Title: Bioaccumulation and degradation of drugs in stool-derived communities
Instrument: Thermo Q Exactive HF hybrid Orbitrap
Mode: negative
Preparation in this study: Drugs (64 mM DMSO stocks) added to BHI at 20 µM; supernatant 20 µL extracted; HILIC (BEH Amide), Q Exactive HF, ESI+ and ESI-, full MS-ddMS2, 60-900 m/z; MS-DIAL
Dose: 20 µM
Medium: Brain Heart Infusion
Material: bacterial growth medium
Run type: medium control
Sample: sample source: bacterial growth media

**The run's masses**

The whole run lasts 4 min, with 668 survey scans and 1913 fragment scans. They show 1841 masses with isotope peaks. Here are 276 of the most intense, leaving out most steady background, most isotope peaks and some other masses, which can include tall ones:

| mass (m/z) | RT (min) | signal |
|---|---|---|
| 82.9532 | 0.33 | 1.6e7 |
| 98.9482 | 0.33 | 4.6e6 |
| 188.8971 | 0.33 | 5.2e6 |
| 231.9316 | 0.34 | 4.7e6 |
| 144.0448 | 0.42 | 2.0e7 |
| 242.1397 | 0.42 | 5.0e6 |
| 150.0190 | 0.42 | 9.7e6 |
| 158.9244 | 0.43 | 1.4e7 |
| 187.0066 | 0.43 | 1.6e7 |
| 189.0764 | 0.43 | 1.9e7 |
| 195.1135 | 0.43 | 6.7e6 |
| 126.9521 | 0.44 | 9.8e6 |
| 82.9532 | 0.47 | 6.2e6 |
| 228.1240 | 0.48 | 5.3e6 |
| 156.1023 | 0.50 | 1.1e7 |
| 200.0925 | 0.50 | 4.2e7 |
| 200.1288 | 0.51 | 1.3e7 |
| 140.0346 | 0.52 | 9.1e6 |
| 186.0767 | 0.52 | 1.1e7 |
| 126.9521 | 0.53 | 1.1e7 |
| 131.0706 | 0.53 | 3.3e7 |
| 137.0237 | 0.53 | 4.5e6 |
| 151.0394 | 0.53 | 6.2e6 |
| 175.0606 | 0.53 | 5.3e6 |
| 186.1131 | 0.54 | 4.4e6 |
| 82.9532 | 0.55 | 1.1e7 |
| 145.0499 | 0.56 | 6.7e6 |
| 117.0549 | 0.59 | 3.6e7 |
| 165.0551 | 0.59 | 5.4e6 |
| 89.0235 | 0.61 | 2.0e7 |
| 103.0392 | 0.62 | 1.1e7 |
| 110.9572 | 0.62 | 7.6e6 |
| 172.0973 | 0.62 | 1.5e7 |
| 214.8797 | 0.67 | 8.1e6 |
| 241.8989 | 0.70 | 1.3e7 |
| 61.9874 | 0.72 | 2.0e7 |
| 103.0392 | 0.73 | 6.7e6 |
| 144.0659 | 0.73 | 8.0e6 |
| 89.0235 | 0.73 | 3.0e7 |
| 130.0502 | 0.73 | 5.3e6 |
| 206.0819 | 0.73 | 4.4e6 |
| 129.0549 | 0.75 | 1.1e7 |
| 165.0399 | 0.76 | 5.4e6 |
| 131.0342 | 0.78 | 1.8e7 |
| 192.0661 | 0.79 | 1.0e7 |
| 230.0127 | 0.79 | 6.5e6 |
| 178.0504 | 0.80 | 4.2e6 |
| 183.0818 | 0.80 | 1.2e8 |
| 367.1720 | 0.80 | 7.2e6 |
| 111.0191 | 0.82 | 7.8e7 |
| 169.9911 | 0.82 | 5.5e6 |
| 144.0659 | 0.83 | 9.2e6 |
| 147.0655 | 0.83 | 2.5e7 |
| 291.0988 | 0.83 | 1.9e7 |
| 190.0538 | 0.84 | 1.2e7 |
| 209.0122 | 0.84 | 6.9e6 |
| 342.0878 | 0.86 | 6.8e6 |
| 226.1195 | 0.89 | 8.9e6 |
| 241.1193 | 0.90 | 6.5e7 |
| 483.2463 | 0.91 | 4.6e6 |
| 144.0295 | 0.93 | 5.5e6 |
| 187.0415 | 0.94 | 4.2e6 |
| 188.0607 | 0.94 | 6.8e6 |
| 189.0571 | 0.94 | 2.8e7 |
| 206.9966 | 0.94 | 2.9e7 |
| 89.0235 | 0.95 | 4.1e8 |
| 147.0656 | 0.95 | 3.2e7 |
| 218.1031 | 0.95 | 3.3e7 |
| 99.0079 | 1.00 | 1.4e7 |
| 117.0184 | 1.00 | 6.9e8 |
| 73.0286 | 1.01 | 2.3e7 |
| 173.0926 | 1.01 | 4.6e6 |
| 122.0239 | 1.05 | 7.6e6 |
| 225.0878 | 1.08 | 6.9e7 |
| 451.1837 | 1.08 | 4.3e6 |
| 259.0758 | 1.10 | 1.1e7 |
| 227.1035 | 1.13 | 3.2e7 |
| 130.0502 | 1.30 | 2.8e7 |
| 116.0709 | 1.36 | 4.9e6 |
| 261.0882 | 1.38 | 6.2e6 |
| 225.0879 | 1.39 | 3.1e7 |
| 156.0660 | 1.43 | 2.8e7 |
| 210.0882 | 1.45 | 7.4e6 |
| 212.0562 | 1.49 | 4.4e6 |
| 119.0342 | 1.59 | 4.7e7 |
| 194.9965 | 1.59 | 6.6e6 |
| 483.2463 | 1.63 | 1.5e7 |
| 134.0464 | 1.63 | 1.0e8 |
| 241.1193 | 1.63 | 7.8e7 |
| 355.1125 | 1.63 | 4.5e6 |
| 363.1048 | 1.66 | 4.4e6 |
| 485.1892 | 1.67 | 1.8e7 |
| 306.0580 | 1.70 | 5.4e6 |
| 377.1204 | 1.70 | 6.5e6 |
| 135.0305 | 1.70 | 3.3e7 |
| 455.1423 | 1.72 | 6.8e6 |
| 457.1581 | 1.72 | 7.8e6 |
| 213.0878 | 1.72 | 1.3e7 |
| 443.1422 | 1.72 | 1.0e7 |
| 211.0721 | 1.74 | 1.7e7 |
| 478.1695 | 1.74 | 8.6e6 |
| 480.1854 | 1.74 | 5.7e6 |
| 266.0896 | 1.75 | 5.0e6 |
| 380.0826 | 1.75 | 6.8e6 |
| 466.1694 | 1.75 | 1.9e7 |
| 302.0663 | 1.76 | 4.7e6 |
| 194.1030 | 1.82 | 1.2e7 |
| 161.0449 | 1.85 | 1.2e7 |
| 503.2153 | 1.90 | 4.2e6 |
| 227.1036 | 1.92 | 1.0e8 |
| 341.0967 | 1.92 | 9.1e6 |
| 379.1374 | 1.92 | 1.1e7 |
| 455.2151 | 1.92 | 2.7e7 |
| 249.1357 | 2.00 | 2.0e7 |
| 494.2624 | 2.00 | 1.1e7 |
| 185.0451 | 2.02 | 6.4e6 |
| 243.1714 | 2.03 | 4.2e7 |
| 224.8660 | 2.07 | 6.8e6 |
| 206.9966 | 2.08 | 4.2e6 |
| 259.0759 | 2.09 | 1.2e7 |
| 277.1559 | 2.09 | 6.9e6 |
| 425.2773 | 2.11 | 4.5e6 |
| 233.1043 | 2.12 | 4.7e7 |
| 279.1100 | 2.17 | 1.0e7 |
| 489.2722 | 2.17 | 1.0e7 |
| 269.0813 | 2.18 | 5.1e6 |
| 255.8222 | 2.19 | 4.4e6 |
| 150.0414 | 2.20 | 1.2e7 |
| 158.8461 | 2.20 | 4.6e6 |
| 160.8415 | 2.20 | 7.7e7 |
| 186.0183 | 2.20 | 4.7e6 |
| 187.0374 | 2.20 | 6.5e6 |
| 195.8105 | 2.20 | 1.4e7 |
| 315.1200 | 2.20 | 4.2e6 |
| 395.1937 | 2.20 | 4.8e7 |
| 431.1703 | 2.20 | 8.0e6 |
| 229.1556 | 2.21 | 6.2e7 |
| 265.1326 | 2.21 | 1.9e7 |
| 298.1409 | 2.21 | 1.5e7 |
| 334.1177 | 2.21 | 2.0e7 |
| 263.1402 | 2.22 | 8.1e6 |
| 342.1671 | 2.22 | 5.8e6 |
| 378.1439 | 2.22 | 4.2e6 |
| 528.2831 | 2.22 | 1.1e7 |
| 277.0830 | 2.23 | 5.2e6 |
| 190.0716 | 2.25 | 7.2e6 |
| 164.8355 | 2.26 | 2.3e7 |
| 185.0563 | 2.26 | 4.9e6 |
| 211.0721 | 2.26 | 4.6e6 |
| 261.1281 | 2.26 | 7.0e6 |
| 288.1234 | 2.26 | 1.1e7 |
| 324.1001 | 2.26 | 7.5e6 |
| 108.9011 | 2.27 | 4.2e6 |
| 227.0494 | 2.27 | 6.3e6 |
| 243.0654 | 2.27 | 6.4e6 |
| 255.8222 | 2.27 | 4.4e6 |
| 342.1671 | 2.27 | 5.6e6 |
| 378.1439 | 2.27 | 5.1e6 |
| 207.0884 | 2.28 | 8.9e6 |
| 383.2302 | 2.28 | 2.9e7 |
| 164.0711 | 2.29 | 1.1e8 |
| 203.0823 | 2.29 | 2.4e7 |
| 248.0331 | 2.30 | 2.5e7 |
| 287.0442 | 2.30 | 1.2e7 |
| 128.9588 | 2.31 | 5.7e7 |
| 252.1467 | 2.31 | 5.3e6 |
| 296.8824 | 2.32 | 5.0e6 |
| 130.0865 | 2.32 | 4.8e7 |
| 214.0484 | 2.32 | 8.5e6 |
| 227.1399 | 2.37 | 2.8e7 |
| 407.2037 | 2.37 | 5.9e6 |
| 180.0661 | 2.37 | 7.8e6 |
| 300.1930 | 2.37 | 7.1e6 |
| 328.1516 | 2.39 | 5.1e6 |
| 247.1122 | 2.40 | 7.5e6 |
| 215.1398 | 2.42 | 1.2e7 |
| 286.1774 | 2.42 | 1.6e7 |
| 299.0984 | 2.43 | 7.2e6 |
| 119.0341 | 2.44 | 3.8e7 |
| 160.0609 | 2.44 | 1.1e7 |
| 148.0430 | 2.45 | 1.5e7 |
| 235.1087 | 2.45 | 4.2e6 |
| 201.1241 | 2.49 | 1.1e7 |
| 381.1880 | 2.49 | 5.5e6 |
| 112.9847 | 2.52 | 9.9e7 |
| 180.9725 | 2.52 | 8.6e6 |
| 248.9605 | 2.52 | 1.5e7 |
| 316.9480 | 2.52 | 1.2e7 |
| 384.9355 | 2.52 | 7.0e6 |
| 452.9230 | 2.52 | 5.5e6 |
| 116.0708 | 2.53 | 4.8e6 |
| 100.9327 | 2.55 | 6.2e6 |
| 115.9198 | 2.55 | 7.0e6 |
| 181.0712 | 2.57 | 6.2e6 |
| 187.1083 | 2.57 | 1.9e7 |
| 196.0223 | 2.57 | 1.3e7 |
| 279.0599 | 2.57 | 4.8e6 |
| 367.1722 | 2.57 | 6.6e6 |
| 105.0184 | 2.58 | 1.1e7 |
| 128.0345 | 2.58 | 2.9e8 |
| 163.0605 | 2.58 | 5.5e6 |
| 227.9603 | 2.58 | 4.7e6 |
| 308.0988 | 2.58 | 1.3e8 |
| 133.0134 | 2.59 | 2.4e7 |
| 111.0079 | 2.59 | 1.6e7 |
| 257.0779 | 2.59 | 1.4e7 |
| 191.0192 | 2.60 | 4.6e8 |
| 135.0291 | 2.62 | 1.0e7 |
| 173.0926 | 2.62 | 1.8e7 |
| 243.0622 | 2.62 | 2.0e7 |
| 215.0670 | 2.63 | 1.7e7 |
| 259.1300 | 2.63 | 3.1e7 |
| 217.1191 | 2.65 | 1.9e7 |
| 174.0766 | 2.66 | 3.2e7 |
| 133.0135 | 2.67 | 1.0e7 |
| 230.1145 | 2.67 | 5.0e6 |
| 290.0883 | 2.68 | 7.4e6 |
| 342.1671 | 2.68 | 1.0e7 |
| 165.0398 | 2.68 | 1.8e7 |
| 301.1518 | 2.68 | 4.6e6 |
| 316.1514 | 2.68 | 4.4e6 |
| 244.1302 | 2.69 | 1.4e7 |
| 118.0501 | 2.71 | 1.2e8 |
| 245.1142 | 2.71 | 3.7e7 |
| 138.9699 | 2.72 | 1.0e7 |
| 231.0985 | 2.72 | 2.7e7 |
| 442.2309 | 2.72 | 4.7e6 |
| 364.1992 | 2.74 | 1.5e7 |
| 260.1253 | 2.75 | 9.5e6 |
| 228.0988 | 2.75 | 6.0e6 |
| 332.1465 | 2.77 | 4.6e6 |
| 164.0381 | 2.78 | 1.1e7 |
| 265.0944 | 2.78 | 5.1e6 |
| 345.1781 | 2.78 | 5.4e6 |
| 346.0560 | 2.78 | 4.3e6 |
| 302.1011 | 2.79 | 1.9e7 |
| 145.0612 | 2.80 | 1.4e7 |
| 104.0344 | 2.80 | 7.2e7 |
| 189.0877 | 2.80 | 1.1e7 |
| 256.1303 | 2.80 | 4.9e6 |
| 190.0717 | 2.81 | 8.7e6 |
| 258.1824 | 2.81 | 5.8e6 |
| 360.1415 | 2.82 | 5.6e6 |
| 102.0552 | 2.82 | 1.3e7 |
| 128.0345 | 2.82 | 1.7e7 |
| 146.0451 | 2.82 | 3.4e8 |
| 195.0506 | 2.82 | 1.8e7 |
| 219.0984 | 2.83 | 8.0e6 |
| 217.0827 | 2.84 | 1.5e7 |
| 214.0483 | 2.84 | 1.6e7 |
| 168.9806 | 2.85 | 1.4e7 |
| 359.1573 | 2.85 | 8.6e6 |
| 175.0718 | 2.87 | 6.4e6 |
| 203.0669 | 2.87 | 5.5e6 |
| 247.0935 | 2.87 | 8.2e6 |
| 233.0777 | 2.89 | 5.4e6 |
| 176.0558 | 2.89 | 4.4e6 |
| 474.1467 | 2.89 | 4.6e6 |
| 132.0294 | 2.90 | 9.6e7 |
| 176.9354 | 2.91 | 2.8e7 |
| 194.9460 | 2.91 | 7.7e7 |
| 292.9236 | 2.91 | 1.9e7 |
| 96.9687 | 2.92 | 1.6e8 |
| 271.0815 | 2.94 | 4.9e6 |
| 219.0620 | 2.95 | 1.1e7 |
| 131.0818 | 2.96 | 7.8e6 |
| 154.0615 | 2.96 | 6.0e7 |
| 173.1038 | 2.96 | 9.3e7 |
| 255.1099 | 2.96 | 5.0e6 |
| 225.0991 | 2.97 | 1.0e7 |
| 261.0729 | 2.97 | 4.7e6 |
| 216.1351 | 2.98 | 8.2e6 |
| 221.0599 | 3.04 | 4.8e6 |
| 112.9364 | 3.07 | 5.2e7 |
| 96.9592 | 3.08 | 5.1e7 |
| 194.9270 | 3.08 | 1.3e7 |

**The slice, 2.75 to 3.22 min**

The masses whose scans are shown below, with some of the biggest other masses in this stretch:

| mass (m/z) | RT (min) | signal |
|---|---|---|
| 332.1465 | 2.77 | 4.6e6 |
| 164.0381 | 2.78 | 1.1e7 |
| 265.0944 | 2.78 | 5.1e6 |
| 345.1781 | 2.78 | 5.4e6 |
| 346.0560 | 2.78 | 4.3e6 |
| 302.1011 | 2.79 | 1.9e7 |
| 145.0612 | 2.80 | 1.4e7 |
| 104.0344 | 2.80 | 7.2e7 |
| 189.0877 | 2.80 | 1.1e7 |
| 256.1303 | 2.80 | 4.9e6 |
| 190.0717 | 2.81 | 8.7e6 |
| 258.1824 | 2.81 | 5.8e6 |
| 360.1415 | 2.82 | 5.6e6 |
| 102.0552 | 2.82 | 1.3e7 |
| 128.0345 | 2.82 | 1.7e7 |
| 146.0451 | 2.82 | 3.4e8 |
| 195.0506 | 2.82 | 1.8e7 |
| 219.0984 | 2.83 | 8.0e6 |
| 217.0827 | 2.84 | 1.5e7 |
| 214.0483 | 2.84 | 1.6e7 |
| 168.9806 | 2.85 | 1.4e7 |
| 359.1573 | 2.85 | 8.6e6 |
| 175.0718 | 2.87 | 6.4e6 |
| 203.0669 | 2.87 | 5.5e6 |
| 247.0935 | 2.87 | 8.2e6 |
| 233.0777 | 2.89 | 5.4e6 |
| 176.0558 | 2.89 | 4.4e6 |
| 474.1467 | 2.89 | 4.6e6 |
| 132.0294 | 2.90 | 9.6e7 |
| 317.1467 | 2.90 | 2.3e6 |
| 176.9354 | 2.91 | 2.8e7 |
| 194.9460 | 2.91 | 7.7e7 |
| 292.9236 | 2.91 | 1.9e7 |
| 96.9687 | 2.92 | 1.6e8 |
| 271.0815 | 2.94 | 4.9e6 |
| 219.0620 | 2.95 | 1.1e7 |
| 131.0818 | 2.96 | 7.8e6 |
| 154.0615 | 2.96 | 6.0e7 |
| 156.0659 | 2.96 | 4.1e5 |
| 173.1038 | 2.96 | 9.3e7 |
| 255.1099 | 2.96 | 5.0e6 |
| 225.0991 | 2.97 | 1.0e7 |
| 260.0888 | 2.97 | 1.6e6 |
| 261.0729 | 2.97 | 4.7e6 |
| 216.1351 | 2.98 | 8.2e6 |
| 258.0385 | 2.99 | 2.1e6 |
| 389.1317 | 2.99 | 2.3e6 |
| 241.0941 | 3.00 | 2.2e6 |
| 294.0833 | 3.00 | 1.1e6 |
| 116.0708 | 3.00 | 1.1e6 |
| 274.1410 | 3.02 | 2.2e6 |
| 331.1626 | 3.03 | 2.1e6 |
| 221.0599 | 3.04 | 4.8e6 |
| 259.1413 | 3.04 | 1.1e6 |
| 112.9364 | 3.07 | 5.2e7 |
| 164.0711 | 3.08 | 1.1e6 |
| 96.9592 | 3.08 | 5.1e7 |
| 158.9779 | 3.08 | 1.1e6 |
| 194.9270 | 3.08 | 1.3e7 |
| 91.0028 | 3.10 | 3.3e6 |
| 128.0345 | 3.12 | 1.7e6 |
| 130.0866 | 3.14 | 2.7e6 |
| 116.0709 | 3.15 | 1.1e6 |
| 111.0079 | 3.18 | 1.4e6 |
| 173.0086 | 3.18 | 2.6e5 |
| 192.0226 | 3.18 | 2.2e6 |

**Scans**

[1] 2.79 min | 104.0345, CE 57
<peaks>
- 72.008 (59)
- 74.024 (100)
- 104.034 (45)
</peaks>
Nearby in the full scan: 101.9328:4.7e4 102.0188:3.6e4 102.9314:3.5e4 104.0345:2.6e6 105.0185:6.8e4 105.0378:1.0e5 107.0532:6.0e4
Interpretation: Likely formula C3H7NO3 ([M-H]-, ion C3H6NO3-).
Peaks:
  72.008 = C2H2NO2- (CH4O lost)
  74.024 = C2H4NO2- (CH2O lost)
  104.034 = C3H6NO3- precursor
Structure candidates for C3H7NO3 [M-H]-, most likely first:
  0.48 SERINE, NC(CO)C(=O)O
  0.13 2,3-dihydroxypropanamide, NC(=O)C(O)CO
  0.39 not listed

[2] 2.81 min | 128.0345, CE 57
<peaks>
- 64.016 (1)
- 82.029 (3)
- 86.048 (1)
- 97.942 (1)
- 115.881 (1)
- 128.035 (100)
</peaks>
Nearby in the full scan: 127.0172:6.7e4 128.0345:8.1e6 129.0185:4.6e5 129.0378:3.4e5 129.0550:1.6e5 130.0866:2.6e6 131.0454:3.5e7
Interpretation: Composition C5H6NO3-; not identified further.
Peaks:
  82.029 = C4H4NO- (CH2O2 lost)
  128.035 = C5H6NO3- precursor

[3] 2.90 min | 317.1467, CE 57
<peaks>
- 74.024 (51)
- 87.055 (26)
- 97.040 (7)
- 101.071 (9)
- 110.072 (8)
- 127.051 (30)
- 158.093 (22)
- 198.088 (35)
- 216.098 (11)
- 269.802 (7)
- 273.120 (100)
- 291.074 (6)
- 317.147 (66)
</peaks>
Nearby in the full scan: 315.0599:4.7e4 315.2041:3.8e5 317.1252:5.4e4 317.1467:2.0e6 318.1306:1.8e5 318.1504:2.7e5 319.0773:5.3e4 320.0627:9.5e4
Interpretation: Likely formula C12H22N4O6 ([M-H]-, ion C12H21N4O6-).
Peaks:
  74.024 = C2H4NO2-
  87.055 = C3H7N2O-
  97.040 = C4H5N2O-
  101.071 = C4H9N2O-
  110.072 = C5H8N3-
  127.051 = C5H7N2O2- (C7H14N2O4 lost)
  158.093 = C6H12N3O2- (C6H9NO4 lost)
  198.088 = C8H12N3O3- (C4H9NO3 lost)
  216.098 = C8H14N3O4- (C4H7NO2 lost)
  273.120 = C10H17N4O5- (C2H4O lost)
  317.147 = C12H21N4O6- precursor
Structure candidates for C12H22N4O6 [M-H]-, most likely first:
  0.07 Ala-Gln-Thr, CC(N)C(=O)NC(CCC(N)=O)C(=O)NC(C(=O)O)C(C)O
  0.03 Gln-Ala-Thr, CC(NC(=O)C(N)CCC(N)=O)C(=O)NC(C(=O)O)C(C)O
  0.90 not listed

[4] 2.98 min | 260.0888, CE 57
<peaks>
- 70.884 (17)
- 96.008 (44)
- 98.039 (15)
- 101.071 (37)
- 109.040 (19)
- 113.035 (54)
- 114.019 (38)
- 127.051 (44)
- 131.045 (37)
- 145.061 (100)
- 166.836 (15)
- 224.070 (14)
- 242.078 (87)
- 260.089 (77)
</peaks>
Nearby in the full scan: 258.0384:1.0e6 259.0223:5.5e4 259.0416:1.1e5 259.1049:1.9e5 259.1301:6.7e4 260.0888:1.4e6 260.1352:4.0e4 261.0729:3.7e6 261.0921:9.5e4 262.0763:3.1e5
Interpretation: Likely formula C9H15N3O6 ([M-H]-, ion C9H14N3O6-).
Peaks:
  96.008 = C4H2NO2- (C5H12N2O4 lost)
  101.071 = C4H9N2O- (C5H5NO5 lost)
  109.040 = C5H5N2O- (C4H9NO5 lost)
  113.035 = C4H5N2O2- (C5H9NO4 lost)
  114.019 = C4H4NO3- (C5H10N2O3 lost)
  127.051 = C5H7N2O2- (C4H7NO4 lost)
  131.045 = C4H7N2O3- (C5H7NO3 lost)
  145.061 = C5H9N2O3- (C4H5NO3 lost)
  242.078 = C9H12N3O5- (H2O lost)
  260.089 = C9H14N3O6- precursor
Structure candidates for C9H15N3O6 [M-H]-, most likely first:
  0.29 aspartylglutamine, NC(=O)CCC(NC(=O)C(N)CC(=O)O)C(=O)O
  0.13 glu-asn, NC(=O)CC(NC(=O)C(N)CCC(=O)O)C(=O)O
  0.58 not listed

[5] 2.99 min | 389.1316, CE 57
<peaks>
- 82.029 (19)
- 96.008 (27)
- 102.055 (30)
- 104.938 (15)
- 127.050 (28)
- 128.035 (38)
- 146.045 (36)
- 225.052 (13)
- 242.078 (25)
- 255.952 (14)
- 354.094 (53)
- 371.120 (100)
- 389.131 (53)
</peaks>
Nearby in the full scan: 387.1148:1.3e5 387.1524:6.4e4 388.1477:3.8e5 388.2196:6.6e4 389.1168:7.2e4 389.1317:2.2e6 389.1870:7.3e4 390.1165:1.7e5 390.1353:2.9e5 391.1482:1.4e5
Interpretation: Composition C14H21N4O9-; not identified further.
Peaks:
  82.029 = C4H4NO-
  96.008 = C4H2NO2-
  102.055 = C4H8NO2-
  127.050 = C5H7N2O2-
  128.035 = C5H6NO3-
  146.045 = C5H8NO4-
  354.094 = C14H16N3O8- (H2O + NH3 lost)
  371.120 = C14H19N4O8- (H2O lost)
  389.131 = C14H21N4O9- precursor

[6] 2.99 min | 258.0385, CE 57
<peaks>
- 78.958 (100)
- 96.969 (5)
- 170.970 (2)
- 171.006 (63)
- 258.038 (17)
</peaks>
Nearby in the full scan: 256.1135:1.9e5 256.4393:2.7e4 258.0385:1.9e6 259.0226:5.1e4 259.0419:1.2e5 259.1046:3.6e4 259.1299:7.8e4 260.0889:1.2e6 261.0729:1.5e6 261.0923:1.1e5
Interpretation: [M-H]- of C6H14NO8P; best candidate, uncertain: glycero-3-phosphoserine, NC(COP(=O)(O)OCC(O)CO)C(=O)O.
Peaks:
  78.958 = O3P- (C6H13NO5 lost)
  96.969 = H2O4P- (C6H11NO4 lost)
  171.006 = C3H8O6P- (C3H5NO2 lost)
  258.038 = C6H13NO8P- precursor
Structure candidates for C6H14NO8P [M-H]-, most likely first:
  0.64 glycero-3-phosphoserine, NC(COP(=O)(O)OCC(O)CO)C(=O)O
  0.05 NC(COP(=O)(O)OC(CO)CO)C(=O)O
  0.31 not listed

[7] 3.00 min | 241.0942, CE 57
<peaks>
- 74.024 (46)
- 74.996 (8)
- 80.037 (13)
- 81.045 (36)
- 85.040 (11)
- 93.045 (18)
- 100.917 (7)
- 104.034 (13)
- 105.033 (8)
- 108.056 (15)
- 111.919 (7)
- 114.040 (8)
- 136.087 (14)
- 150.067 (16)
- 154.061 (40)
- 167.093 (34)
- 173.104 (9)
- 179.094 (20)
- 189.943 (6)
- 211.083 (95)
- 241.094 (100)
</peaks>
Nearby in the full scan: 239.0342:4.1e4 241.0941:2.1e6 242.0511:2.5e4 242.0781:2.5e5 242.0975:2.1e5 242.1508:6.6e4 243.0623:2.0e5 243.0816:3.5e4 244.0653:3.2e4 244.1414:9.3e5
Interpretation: Tentatively Histidylserine, NC(Cc1c[nH]cn1)C(=O)NC(CO)C(=O)O or a related isomer (C9H14N4O4, [M-H]-).
Peaks:
  74.024 = C2H4NO2- (C7H9N3O2 lost)
  81.045 = C4H5N2- (C5H8N2O4 lost)
  85.040 = C3H5N2O- (C6H8N2O3 lost)
  93.045 = C5H5N2- (C4H8N2O4 lost)
  104.034 = C3H6NO3- (C6H7N3O lost)
  105.033 = C7H5O- (C2H8N4O3 lost)
  108.056 = C5H6N3- (C4H7NO4 lost)
  136.087 = C7H10N3- (C2H3NO4 lost)
  150.067 = C7H8N3O- (C2H5NO3 lost)
  154.061 = C6H8N3O2- (C3H5NO2 lost)
  167.093 = C7H11N4O- (C2H2O3 lost)
  179.094 = C8H11N4O- (CH2O3 lost)
  211.083 = C8H11N4O3- (CH2O lost)
  241.094 = C9H13N4O4- precursor

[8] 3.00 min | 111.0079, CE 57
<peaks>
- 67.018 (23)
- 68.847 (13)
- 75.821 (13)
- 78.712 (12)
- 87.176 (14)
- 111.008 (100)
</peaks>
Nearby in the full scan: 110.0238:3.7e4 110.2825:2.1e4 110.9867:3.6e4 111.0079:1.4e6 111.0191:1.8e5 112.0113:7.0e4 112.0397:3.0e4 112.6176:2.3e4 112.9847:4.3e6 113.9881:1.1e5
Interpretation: Composition C5H3O3-; not identified further. This scan alone may not settle the call.

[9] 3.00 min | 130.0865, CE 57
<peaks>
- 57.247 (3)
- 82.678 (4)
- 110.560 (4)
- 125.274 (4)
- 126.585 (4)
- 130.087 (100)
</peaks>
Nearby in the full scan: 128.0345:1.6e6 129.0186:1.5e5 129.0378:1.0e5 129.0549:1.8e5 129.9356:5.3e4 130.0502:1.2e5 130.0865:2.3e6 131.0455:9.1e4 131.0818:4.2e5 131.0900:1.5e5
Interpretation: Tentative composition C6H12NO2-. This scan alone may not settle the call.

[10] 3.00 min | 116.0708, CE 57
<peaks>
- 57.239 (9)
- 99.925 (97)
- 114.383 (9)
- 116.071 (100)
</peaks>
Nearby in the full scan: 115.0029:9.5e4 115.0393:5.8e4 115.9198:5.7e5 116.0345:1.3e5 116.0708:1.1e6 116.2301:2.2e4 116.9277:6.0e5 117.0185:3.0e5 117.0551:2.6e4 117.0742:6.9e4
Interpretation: Tentative composition C5H10NO2-. This scan alone may not settle the call.

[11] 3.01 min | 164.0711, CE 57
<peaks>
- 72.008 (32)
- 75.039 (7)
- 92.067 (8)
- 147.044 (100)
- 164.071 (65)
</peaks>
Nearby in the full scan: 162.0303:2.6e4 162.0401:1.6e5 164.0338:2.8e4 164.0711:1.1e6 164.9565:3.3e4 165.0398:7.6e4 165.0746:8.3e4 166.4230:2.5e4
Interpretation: Likely formula C9H11NO2 ([M-H]-, ion C9H10NO2-).
Peaks:
  72.008 = C2H2NO2- (C7H8 lost)
  147.044 = C9H7O2- (NH3 lost)
  164.071 = C9H10NO2- precursor

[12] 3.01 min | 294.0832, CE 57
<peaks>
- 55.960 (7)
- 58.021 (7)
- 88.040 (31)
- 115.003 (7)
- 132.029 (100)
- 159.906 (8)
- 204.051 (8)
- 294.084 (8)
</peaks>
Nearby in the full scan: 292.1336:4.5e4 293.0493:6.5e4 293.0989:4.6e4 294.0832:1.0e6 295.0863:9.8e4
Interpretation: [M-H]- of C10H17NO9; best candidate, uncertain: O=C(O)CC(NCC(=O)C(O)C(O)C(O)CO)C(=O)O. Likely class: Carboxylic acids and derivatives.
Peaks:
  88.040 = C3H6NO2-
  115.003 = C4H3O4- (C6H13NO5 lost)
  132.029 = C4H6NO4- (C6H10O5 lost)
  204.051 = C7H10NO6- (C3H6O3 lost)
  294.084 = C10H16NO9- precursor
Structure candidates for C10H17NO9 [M-H]-, most likely first:
  0.52 O=C(O)CC(NCC(=O)C(O)C(O)C(O)CO)C(=O)O
  0.04 O=C(O)CC(NCC1(O)OC(CO)C(O)C1O)C(=O)O
  0.44 not listed

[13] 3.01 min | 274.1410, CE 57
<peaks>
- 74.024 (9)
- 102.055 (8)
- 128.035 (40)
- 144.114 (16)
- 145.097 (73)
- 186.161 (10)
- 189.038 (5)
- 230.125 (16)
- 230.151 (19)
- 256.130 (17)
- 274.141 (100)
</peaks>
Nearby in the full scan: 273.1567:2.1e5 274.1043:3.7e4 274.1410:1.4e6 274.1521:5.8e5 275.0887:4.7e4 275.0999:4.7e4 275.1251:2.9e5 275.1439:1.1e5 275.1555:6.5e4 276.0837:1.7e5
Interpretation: Likely formula C11H21N3O5 ([M-H]-, ion C11H20N3O5-).
Peaks:
  74.024 = C2H4NO2-
  102.055 = C4H8NO2- (C7H12N2O3 lost)
  128.035 = C5H6NO3- (C6H14N2O2 lost)
  144.114 = C6H14N3O- (C5H6O4 lost)
  145.097 = C6H13N2O2- (C5H7NO3 lost)
  186.161 = C9H20N3O- (C2O4 lost)
  230.151 = C10H20N3O3- (CO2 lost)
  256.130 = C11H18N3O4- (H2O lost)
  274.141 = C11H20N3O5- precursor
Structure candidates for C11H21N3O5 [M-H]-, most likely first:
  0.48 lysylglutamic acid, NCCCCC(N)C(=O)NC(CCC(=O)O)C(=O)O
  0.06 H-Glu-Lys-OH, NCCCCC(NC(=O)C(N)CCC(=O)O)C(=O)O
  0.46 not listed

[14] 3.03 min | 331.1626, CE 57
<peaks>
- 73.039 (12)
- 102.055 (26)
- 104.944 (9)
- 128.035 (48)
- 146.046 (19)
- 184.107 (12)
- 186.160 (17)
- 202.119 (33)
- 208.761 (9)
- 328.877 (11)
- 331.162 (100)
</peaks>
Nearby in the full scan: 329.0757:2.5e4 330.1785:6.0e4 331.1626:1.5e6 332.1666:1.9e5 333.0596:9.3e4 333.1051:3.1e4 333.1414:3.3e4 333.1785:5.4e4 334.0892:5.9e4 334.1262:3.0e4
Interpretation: Likely formula C13H24N4O6 ([M-H]-, ion C13H23N4O6-).
Peaks:
  73.039 = C2H5N2O-
  102.055 = C4H8NO2-
  128.035 = C5H6NO3-
  146.046 = C5H8NO4- (C8H15N3O2 lost)
  184.107 = C8H14N3O2- (C5H9NO4 lost)
  186.160 = C9H20N3O- (C4H3NO5 lost)
  202.119 = C8H16N3O3- (C5H7NO3 lost)
  331.162 = C13H23N4O6- precursor
Structure candidates for C13H24N4O6 [M-H]-, most likely first:
  0.49 Gly-Lys-Glu, NCCCCC(NC(=O)CN)C(=O)NC(CCC(=O)O)C(=O)O
  0.51 not listed

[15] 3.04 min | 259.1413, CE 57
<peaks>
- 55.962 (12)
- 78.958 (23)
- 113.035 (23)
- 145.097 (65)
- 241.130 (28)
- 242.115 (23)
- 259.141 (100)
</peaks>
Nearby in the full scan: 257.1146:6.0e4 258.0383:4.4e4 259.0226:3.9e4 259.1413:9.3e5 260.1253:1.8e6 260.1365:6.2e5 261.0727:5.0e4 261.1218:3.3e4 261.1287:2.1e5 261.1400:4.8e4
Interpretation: Composition C10H19N4O4-; not identified further.
Peaks:
  113.035 = C4H5N2O2- (C6H14N2O2 lost)
  145.097 = C6H13N2O2- (C4H6N2O2 lost)
  241.130 = C10H17N4O3- (H2O lost)
  242.115 = C10H16N3O4- (NH3 lost)
  259.141 = C10H19N4O4- precursor

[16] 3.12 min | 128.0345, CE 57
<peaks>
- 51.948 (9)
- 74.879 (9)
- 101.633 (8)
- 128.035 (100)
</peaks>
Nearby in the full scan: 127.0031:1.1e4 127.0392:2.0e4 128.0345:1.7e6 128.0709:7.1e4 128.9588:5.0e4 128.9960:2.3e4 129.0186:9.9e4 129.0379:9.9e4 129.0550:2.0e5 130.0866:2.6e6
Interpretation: Tentative composition C5H6NO3-. This scan alone may not settle the call.

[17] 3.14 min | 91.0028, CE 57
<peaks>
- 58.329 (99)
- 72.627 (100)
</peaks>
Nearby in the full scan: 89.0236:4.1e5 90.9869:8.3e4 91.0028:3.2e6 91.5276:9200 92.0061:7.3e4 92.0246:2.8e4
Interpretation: Tentative composition C2H3O4-. Possibly formed in the source. Much of the strong signal is not assigned to this ion.

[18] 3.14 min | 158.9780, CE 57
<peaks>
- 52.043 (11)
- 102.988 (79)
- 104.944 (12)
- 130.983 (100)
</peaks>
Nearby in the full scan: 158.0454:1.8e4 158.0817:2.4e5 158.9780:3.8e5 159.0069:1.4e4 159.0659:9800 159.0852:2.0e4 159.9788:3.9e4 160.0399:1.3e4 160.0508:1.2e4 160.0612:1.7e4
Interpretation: Probably not a sample metabolite as such: magnesium adduct ion, MgC3H3O6-. This scan alone may not settle the call.

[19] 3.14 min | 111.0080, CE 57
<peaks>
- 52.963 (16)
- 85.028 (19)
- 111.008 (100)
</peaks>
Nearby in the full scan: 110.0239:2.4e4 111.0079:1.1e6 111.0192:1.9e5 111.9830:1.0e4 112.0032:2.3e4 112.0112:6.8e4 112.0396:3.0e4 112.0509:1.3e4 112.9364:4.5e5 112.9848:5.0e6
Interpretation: Composition C5H3O3-; not identified further. This scan alone may not settle the call.

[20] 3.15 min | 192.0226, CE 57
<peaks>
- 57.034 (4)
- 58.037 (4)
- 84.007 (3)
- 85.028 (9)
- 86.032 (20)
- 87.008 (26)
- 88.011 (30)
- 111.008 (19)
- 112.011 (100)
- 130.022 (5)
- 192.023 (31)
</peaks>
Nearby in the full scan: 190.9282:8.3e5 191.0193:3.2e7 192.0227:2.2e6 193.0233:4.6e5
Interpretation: Composition C6H7O7-; not identified further. The selected precursor is its M+1 isotope peak.

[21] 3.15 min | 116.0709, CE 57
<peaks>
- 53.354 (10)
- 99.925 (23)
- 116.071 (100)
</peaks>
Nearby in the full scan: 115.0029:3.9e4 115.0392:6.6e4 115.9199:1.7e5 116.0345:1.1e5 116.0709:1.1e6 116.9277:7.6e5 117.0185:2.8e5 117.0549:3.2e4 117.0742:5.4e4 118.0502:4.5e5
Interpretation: Composition C5H10NO2-; not identified further. This scan alone may not settle the call.

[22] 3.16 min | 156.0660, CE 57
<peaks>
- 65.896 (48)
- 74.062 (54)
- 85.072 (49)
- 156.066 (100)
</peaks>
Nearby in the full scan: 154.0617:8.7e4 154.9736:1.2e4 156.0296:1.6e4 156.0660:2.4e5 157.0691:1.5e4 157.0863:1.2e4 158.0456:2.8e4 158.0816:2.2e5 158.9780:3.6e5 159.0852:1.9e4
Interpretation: Tentative composition C7H10NO3-.

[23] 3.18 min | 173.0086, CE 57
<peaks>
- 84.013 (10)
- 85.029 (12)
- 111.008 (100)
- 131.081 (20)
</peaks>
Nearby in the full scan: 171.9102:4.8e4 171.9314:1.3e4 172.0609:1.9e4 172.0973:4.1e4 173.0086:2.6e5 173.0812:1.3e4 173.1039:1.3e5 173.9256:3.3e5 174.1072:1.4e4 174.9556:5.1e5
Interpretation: Likely formula C6H6O6 ([M-H]-, ion C6H5O6-).
Peaks:
  85.029 = C4H5O2- (C2O4 lost)
  111.008 = C5H3O3- (CH2O3 lost)
Structure candidates, most likely first:
  0.16 Citric acid, O=C(O)CC(O)(CC(=O)O)C(=O)O as [M-H-H2O]-
  0.07 2,5-dihydroxyhex-3-ynedioic acid, O=C(O)C(O)C#CC(O)C(=O)O as [M-H]-
  0.06 3,4,5-trihydroxy-2H-pyran-2-carboxylic acid, O=C(O)C1OC=C(O)C(O)=C1O as [M-H]-
  0.04 3,4-dihydroxy-6-(hydroxymethyl)pyran-2,5-dione, O=C1OC(CO)C(=O)C(O)=C1O as [M-H]-
  0.67 not listed

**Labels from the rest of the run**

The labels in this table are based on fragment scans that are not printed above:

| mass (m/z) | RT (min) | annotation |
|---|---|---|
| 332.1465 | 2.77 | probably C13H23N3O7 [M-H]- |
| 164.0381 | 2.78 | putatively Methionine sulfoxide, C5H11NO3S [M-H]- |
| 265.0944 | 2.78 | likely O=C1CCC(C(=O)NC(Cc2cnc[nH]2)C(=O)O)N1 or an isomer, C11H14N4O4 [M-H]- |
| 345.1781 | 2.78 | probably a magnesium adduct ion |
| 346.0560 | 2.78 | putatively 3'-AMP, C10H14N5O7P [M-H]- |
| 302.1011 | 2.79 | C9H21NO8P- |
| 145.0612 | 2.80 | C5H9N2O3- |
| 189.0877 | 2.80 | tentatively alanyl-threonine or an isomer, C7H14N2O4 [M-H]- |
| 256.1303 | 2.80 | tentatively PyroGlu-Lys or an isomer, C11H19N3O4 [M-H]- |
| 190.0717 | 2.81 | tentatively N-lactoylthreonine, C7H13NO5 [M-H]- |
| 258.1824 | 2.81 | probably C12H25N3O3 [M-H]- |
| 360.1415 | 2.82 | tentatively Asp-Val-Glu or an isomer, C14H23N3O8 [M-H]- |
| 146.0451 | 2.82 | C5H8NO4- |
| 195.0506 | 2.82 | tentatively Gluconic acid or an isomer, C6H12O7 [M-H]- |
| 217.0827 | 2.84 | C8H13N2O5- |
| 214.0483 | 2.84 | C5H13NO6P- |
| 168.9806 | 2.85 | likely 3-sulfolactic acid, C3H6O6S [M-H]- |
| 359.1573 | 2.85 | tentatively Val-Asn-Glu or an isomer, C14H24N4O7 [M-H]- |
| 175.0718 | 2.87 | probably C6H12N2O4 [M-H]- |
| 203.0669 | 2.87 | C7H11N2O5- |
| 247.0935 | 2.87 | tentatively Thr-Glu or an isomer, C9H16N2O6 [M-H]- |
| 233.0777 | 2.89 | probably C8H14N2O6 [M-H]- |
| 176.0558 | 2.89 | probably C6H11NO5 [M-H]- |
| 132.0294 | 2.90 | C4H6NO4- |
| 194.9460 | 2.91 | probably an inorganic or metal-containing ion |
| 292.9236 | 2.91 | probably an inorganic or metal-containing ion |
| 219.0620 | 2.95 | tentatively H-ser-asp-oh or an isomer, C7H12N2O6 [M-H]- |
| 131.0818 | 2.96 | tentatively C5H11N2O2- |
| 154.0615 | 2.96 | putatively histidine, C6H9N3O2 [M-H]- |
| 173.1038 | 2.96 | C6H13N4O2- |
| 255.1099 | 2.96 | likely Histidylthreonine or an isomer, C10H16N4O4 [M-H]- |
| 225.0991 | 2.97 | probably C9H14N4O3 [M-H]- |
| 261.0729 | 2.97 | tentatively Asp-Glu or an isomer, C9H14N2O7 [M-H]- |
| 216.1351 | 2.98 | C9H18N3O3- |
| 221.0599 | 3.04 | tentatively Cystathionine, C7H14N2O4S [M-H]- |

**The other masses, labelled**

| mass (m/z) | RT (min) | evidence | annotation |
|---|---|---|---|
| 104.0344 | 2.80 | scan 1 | probably C3H7NO3 [M-H]- |
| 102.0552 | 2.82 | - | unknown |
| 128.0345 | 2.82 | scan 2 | C5H6NO3- |
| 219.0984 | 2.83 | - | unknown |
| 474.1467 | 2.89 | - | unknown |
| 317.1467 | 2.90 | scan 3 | probably C12H22N4O6 [M-H]- |
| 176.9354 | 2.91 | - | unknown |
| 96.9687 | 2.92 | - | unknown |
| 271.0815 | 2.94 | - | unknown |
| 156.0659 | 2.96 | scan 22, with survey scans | probably an isotope peak of 154.0615, and not the ion that its scan alone suggests |
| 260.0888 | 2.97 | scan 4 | probably C9H15N3O6 [M-H]- |
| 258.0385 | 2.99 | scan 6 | tentatively glycero-3-phosphoserine, C6H14NO8P [M-H]- |
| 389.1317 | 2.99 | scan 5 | C14H21N4O9- |
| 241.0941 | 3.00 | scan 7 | tentatively Histidylserine or an isomer, C9H14N4O4 [M-H]- |
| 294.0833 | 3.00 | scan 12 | tentatively O=C(O)CC(NCC(=O)C(O)C(O)C(O)CO)C(=O)O, C10H17NO9 [M-H]- |
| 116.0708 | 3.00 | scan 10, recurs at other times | tentatively C5H10NO2- (perhaps background, or a peak's tail) |
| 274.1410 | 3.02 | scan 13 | probably C11H21N3O5 [M-H]- |
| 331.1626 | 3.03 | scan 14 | probably C13H24N4O6 [M-H]- |
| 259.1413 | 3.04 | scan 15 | C10H19N4O4- |
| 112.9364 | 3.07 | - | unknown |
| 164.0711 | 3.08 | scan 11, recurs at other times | probably C9H11NO2 [M-H]- (perhaps background, or a peak's tail) |
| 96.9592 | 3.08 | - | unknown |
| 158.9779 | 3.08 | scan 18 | probably a magnesium adduct ion |
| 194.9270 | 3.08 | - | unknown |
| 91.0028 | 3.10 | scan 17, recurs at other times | tentatively C2H3O4- (the spectrum may be mixed) (perhaps background, or a peak's tail) |
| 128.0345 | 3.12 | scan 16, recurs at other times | tentatively C5H6NO3- (perhaps background, or a peak's tail) |
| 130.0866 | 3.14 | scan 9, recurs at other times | tentatively C6H12NO2- (perhaps background, or a peak's tail) |
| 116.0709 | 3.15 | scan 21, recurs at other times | probably C5H10NO2- (perhaps background, or a peak's tail) |
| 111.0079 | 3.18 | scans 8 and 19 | probably C5H3O3- |
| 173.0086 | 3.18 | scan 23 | probably C6H6O6 [M-H]- |
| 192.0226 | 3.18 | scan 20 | perhaps an isotope peak of C6H7O7- |